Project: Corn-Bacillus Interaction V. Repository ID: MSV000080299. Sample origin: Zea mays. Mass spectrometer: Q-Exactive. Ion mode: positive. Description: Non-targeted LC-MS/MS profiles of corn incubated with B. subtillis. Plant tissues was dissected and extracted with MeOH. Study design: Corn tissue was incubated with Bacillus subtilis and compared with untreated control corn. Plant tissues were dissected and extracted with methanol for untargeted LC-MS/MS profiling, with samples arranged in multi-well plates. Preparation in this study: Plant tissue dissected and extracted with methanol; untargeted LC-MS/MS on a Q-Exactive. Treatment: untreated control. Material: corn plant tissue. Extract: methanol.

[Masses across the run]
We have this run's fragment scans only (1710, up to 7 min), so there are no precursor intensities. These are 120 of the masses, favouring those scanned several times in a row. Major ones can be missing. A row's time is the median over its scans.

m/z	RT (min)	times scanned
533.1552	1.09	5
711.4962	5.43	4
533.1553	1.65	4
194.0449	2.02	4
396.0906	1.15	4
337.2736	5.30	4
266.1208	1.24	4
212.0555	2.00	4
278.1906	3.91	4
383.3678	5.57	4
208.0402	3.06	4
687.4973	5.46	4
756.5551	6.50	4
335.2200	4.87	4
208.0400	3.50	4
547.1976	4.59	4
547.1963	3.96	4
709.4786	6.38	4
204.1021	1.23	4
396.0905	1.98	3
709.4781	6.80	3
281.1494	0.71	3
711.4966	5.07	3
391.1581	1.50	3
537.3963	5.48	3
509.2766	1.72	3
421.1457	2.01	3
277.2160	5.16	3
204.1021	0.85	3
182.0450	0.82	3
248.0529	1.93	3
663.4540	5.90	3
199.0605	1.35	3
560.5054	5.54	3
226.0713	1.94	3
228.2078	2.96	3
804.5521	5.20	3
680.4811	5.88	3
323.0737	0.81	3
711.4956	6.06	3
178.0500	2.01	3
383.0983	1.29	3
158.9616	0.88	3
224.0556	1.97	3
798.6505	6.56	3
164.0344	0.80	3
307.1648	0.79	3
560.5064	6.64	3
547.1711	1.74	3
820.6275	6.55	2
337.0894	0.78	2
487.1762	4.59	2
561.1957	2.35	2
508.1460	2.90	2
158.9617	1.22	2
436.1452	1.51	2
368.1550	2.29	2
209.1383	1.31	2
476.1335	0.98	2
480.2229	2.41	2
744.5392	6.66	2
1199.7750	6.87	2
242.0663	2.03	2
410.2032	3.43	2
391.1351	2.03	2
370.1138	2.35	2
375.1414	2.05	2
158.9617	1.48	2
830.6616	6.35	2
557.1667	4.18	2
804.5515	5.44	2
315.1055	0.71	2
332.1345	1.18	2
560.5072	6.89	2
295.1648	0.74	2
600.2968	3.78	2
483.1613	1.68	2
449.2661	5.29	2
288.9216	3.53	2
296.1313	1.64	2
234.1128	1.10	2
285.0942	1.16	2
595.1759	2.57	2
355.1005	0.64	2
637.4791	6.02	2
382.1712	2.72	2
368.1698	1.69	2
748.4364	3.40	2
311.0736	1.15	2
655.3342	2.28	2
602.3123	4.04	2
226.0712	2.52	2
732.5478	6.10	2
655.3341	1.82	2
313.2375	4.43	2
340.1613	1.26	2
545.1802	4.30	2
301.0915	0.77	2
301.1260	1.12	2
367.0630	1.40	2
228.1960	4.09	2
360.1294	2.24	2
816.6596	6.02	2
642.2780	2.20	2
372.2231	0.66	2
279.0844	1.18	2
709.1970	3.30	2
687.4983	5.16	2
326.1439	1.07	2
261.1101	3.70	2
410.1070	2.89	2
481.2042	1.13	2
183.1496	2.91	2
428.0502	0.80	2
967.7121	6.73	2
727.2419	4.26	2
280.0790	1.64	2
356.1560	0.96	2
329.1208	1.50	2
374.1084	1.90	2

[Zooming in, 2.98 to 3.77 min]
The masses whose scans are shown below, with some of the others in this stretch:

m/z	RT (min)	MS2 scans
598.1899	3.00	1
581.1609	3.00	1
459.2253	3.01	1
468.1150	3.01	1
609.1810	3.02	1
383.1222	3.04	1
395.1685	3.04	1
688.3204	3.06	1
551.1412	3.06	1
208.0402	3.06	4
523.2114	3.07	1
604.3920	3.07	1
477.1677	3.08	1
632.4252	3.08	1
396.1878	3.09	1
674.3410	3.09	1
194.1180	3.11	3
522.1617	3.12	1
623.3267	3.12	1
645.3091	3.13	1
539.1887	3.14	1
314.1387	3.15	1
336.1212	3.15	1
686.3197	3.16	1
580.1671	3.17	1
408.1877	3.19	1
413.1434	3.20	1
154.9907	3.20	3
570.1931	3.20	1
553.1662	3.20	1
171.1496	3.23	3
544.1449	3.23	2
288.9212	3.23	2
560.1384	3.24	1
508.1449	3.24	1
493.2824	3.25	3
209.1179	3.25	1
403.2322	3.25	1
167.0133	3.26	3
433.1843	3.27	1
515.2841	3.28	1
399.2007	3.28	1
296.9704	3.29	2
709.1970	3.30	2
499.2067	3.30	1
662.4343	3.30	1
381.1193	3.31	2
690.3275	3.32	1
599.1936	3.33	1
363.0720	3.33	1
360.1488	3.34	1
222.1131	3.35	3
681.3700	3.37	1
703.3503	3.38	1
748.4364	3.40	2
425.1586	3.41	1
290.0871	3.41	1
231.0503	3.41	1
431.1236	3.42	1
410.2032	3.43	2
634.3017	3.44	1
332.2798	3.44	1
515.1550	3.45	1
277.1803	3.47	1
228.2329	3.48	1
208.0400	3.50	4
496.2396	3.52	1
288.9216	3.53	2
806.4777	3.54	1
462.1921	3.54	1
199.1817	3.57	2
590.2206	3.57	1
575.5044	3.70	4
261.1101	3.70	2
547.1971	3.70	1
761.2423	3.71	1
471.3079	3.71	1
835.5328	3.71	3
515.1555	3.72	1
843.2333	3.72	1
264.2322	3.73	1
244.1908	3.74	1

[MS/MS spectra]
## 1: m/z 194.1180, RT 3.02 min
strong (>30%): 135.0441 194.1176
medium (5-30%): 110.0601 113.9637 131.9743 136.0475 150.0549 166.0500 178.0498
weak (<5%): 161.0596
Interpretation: Losses from the precursor: C3H9N to 135.0441. Likely formula C11H15NO2 ([M+H]+, ion C11H16NO2+).

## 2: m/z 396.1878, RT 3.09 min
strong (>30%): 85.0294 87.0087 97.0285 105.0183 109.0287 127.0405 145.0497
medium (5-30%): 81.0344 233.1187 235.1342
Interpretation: Fragments: 105.0183 C3H5O4+, 97.0285 C5H5O2+, 85.0294 C4H5O2+. Best ion formula, uncertain: C16H30NO10+.

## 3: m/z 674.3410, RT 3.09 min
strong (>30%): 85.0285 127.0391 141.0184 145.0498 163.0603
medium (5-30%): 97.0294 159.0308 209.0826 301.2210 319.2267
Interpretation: Peaks explained: 319.2267 C20H31O3+, 163.0603 C6H11O5+, 145.0498 C6H9O4+, 141.0184 C6H5O4+, 127.0391 C6H7O3+, 85.0285 C4H5O2+. Likely formula C32H48O14 ([M+NH4]+, ion C32H52NO14+).

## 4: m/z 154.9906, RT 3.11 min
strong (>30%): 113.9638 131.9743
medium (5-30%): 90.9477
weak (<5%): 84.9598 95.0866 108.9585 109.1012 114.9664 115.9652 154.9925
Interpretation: Likely inorganic or metal-containing ion.

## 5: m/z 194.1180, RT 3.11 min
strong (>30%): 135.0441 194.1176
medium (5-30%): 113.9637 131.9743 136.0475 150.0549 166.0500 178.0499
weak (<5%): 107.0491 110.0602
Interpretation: Losses from the precursor: C3H9N to 135.0441. Fragment formulas: 150.0549 C8H8NO2+, 135.0441 C8H7O2+, 110.0602 C6H8NO+, 107.0491 C7H7O+. Likely formula C11H15NO2 ([M+H]+, ion C11H16NO2+).

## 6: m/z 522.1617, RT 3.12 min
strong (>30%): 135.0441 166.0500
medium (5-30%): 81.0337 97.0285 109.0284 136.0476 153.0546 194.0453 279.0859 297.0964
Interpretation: Fragments with one fitting formula: 153.0546 C8H9O3+, 109.0284 C6H5O2+, 97.0285 C5H5O2+, 81.0337 C5H5O+. No formula scored well. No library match.

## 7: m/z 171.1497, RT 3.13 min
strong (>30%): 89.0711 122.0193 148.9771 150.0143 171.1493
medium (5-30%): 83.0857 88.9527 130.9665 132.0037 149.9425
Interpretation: Best ion formula, uncertain: C9H19N2O+. The call may need more than this one scan. Some main peaks are unassigned, so the spectrum may be mixed.

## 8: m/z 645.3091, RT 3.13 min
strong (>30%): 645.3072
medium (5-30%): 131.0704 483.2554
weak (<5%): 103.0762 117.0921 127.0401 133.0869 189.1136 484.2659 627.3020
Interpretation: Losses from the precursor: C6H10O5 to 483.2554. Fragments with one fitting formula: 131.0704 C6H11O3+, 103.0762 C5H11O2+. No formula scored well. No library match.

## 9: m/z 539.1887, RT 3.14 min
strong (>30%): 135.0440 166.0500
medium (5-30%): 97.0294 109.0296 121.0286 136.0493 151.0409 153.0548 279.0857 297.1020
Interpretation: Fragment formulas: 279.0857 C14H15O6+, 153.0548 C8H9O3+, 135.0440 C8H7O2+, 121.0286 C7H5O2+. Best ion formula, uncertain: C27H32NaO10+.

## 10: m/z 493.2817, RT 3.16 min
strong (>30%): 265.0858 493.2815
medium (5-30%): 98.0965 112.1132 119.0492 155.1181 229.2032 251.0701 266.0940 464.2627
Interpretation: Fragments: 265.0858 C17H13O3+, 251.0701 C16H11O3+, 229.2032 C11H25N4O+, 155.1181 C8H15N2O+. Tentatively O=C1C2c3cc(ccc3OC2c2ccc(O)cc2)C2CC(O)=NCCCN1CCCCNCCCN2 or a related isomer (C28H36N4O4, [M+H]+). Likely class: 2-arylbenzofuran flavonoids.
Candidates for C28H36N4O4 [M+H]+, with the chance of each:
  O=C1C2c3cc(ccc3OC2c2ccc(O)cc2)C2CC(O)=NCCCN1CCCCNCCCN2 0.37
  O=C1CC2NCCCCNCCCN(CCCN1)C(=O)C1c3cc2ccc3OC1c1ccc(O)cc1 0.08
  O=C1CC2NCCCNCCCCN(CCCN1)C(=O)C=Cc1ccc(O)c(c1)Oc1ccc2cc1 0.08
  O=C1CC2NCCCNCCCCN(CCCN1)C(=O)C1c3c(cccc32)OC1c1ccc(O)cc1 0.06
  something else 0.41

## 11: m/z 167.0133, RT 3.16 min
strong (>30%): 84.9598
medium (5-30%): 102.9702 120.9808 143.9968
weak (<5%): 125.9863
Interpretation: Likely inorganic or metal-containing ion.

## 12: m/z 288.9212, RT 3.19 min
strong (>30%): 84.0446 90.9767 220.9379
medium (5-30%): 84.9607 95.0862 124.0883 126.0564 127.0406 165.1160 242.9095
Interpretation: Likely inorganic or metal-containing ion. This scan alone may not settle the call.

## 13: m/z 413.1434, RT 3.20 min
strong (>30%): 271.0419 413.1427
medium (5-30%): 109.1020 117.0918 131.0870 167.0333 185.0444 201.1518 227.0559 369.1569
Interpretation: Likely formula C17H26O10 ([M+Na]+, ion C17H26NaO10+). This scan alone may not settle the call.

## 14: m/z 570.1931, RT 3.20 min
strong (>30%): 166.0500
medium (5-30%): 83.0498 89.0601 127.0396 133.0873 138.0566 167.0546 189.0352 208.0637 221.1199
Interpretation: Fragments with one fitting formula: 127.0396 C6H7O3+, 89.0601 C4H9O2+, 83.0498 C5H7O+. No formula scored well. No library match.

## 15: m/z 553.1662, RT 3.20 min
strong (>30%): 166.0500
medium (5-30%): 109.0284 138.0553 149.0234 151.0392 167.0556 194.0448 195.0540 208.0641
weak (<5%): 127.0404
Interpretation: Fragments with one fitting formula: 138.0553 C7H8NO2+, 109.0284 C6H5O2+. No formula scored well. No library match.

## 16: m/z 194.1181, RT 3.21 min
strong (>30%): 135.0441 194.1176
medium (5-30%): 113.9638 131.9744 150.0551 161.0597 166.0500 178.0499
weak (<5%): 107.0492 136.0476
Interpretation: Losses from the precursor: C3H9N to 135.0441. Fragments: 150.0551 C8H8NO2+, 135.0441 C8H7O2+, 107.0492 C7H7O+. Likely formula C11H15NO2 ([M+H]+, ion C11H16NO2+).

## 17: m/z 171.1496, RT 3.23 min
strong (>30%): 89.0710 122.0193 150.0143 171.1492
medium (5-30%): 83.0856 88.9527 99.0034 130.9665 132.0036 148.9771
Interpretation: Best ion formula, uncertain: C9H19N2O+. The call may need more than this one scan. Some main peaks are unassigned, so the spectrum may be mixed.

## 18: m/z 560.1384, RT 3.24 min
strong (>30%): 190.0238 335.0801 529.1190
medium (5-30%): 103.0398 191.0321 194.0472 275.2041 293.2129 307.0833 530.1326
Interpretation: Fragments with one fitting formula: 103.0398 C4H7O3+. No formula scored well. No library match.

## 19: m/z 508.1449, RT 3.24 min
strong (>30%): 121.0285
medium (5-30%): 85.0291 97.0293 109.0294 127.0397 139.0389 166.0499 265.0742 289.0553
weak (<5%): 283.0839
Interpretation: Fragments: 166.0499 C8H8NO3+, 139.0389 C7H7O3+, 121.0285 C7H5O2+. Likely formula C23H25NO12 ([M+H]+, ion C23H26NO12+).

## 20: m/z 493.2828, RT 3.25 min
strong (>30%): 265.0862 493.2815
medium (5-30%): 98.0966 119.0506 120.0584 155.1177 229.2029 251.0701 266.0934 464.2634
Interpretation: Tentatively O=C1C2c3cc(ccc3OC2c2ccc(O)cc2)C2CC(O)=NCCCN1CCCCNCCCN2 or a related isomer (C28H36N4O4, [M+H]+). Likely class: 2-arylbenzofuran flavonoids.
Candidates for C28H36N4O4 [M+H]+, with the chance of each:
  O=C1C2c3cc(ccc3OC2c2ccc(O)cc2)C2CC(O)=NCCCN1CCCCNCCCN2 0.35
  O=C1CC2NCCCNCCCCN(CCCN1)C(=O)C=Cc1ccc(O)c(c1)Oc1ccc2cc1 0.12
  O=C1CC2NCCCNCCCCN(CCCN1)C(=O)C1c3c(cccc32)OC1c1ccc(O)cc1 0.11
  O=C1CC2NCCCCNCCCN(CCCN1)C(=O)C1c3cc2ccc3OC1c1ccc(O)cc1 0.06
  something else 0.36

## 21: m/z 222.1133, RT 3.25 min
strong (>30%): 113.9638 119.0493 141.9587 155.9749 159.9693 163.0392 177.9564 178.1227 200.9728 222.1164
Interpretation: Losses from the precursor: CO2 to 178.1227, C3H9N to 163.0392. No formula scored well. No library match.

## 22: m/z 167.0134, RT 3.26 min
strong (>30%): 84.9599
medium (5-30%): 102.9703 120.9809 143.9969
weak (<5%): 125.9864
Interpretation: Likely inorganic or metal-containing ion.

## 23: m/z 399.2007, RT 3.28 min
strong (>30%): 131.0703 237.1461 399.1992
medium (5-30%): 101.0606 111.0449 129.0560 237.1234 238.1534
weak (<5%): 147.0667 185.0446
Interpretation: Assigned product ions: 237.1461 C12H22NaO3+, 131.0703 C6H11O3+, 111.0449 C6H7O2+, 101.0606 C5H9O2+. Best ion formula, uncertain: C18H32NaO8+.

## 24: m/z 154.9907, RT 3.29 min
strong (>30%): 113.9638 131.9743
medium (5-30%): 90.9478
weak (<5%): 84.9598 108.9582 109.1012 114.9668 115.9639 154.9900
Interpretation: Likely inorganic or metal-containing ion.

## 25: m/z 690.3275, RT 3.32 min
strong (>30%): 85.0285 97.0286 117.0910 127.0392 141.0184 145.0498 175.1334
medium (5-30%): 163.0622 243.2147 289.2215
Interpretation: Fragments with one fitting formula: 127.0392 C6H7O3+, 117.0910 C6H13O2+, 97.0286 C5H5O2+, 85.0285 C4H5O2+. No formula scored well. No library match.

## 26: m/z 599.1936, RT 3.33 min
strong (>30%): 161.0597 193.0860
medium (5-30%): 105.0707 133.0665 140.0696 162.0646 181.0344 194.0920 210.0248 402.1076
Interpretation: Fragments with one fitting formula: 105.0707 C8H9+. No formula scored well. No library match.

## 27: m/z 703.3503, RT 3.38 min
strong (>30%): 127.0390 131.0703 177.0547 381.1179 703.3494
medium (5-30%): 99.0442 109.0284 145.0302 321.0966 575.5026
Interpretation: Candidate ion formulas, none certain: C40H46F3N4O4+, score 0.83. Top candidate: [M+H]+ of C40H45F3N4O4. Assuming C40H46F3N4O4+: fragments: 177.0547 C10H9O3+, 131.0703 C6H11O3+, 127.0390 C6H7O3+. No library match.

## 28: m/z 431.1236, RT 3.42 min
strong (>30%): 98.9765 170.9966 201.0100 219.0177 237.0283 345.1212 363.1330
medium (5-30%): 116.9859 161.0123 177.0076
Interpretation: No formula scored well. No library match.

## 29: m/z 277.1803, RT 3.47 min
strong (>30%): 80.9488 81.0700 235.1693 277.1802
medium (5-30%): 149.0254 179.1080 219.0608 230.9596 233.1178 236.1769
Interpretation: Losses from the precursor: C2H2O to 235.1693. Fragments: 235.1693 C15H23O2+, 233.1178 C14H17O3+, 81.0700 C6H9+. Likely formula C17H24O3 ([M+H]+, ion C17H25O3+).
Candidates for C17H24O3 [M+H]+, with the chance of each:
  Onchidal, C=C1CCCC(C)(C)C1CC=C(C=O)C=COC(C)=O 0.31
  (3-formyl-7,11-dimethyldodeca-1,3,6,10-tetraenyl) acetate, CC(=O)OC=CC(C=O)=CCC=C(C)CCC=C(C)C 0.21
  something else 0.48

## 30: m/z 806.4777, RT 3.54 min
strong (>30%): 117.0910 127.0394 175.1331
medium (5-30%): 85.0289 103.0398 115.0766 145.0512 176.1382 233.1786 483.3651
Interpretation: Fragments with one fitting formula: 127.0394 C6H7O3+, 117.0910 C6H13O2+, 103.0398 C4H7O3+, 85.0289 C4H5O2+. No formula scored well. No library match.

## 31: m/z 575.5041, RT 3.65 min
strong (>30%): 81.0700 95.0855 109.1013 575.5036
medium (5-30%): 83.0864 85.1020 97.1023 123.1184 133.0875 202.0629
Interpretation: Best ion formula, uncertain: C37H67O4+. The call may need more than this one scan.

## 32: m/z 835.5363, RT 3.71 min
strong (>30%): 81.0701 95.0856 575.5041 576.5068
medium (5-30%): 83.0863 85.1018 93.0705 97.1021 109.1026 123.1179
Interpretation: Likely formula C43H79O13P ([M+H]+, ion C43H80O13P+). Likely class: Glycerophospholipids. This scan alone may not settle the call.

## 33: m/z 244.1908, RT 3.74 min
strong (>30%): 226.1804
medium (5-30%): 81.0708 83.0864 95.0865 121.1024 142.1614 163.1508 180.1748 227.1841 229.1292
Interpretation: Losses from the precursor: H2O to 226.1804, CH2O2 + H2O to 180.1748. N-Undecanoylglycine, CCCCCCCCCCC(=O)NCC(=O)O or a close isomer (C13H25NO3, [M+H]+). This scan alone may not settle the call.

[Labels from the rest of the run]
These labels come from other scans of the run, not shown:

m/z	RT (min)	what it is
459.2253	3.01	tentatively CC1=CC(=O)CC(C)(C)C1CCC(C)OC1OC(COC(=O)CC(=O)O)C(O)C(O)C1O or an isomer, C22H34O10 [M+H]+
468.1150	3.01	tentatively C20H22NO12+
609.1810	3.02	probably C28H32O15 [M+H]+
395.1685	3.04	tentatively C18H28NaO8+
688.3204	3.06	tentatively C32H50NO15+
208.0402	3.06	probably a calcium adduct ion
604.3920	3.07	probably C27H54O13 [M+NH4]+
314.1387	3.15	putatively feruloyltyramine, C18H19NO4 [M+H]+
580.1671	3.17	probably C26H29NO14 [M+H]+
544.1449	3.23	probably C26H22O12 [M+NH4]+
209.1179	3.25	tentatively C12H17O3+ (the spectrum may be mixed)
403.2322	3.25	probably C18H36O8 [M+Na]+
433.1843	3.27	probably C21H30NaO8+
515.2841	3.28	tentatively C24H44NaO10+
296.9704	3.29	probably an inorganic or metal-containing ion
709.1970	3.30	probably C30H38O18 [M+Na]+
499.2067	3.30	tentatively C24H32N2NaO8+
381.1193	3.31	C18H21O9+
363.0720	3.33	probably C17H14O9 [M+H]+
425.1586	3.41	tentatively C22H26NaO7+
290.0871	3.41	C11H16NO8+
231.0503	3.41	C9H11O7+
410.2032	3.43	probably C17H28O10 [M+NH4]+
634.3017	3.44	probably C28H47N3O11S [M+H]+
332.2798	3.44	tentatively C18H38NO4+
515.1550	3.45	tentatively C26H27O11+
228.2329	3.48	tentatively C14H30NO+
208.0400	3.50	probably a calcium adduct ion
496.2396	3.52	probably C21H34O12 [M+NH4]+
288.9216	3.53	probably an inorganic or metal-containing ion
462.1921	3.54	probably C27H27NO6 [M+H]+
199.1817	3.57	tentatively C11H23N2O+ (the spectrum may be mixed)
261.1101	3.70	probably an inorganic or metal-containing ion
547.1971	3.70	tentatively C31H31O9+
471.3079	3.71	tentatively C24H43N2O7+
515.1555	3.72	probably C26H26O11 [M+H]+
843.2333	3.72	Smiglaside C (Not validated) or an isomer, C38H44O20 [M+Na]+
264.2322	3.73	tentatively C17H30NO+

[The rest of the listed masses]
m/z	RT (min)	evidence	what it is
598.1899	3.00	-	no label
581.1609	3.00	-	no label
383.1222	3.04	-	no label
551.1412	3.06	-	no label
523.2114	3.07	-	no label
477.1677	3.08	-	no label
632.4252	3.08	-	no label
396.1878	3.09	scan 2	tentatively C16H30NO10+
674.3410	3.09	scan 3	probably C32H48O14 [M+NH4]+
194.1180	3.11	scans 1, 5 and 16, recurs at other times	probably C11H15NO2 [M+H]+ (perhaps background, or a peak's tail)
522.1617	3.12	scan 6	no label
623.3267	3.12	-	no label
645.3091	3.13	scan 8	no label
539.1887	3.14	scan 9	tentatively C27H32NaO10+
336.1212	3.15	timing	probably [M+Na]+ of the molecule that gives 314.1387 (putatively feruloyltyramine)
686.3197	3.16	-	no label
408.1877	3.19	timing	probably [M+NH4]+ of the molecule that gives 413.1434 (C17H26O10)
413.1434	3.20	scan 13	probably C17H26O10 [M+Na]+
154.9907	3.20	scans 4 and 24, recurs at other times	probably an inorganic or metal-containing ion (perhaps background, or a peak's tail)
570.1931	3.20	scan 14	no label
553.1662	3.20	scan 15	no label
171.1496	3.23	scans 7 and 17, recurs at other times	tentatively C9H19N2O+ (the spectrum may be mixed) (perhaps background, or a peak's tail)
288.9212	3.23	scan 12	probably an inorganic or metal-containing ion
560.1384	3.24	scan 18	no label
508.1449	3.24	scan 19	probably C23H25NO12 [M+H]+
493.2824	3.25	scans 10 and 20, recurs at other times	tentatively O=C1C2c3cc(ccc3OC2c2ccc(O)cc2)C2CC(O)=NCCCN1CCCCNCCCN2 or an isomer, C28H36N4O4 [M+H]+ (perhaps background, or a peak's tail)
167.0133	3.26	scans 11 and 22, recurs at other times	probably an inorganic or metal-containing ion (perhaps background, or a peak's tail)
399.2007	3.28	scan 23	tentatively C18H32NaO8+
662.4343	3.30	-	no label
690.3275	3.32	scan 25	no label
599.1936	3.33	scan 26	no label
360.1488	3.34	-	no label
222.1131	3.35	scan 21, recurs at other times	no label (perhaps background, or a peak's tail)
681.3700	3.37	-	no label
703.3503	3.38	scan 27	no label
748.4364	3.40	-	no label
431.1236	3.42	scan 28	no label
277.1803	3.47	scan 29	probably C17H24O3 [M+H]+
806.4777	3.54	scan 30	no label
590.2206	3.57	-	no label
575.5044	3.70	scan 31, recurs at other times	tentatively C37H67O4+ (perhaps background, or a peak's tail)
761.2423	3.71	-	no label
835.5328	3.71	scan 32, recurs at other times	probably C43H79O13P [M+H]+ (perhaps background, or a peak's tail)
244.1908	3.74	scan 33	likely N-Undecanoylglycine or an isomer, C13H25NO3 [M+H]+

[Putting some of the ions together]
- At 3.15 min, 2 masses probably come from one molecule, putatively feruloyltyramine (C18H19NO4): 314.1387 [M+H]+ and 336.1212 [M+Na]+.
- At 3.20 min, 2 masses probably come from one molecule, C17H26O10: 413.1434 [M+Na]+ and 408.1877 [M+NH4]+.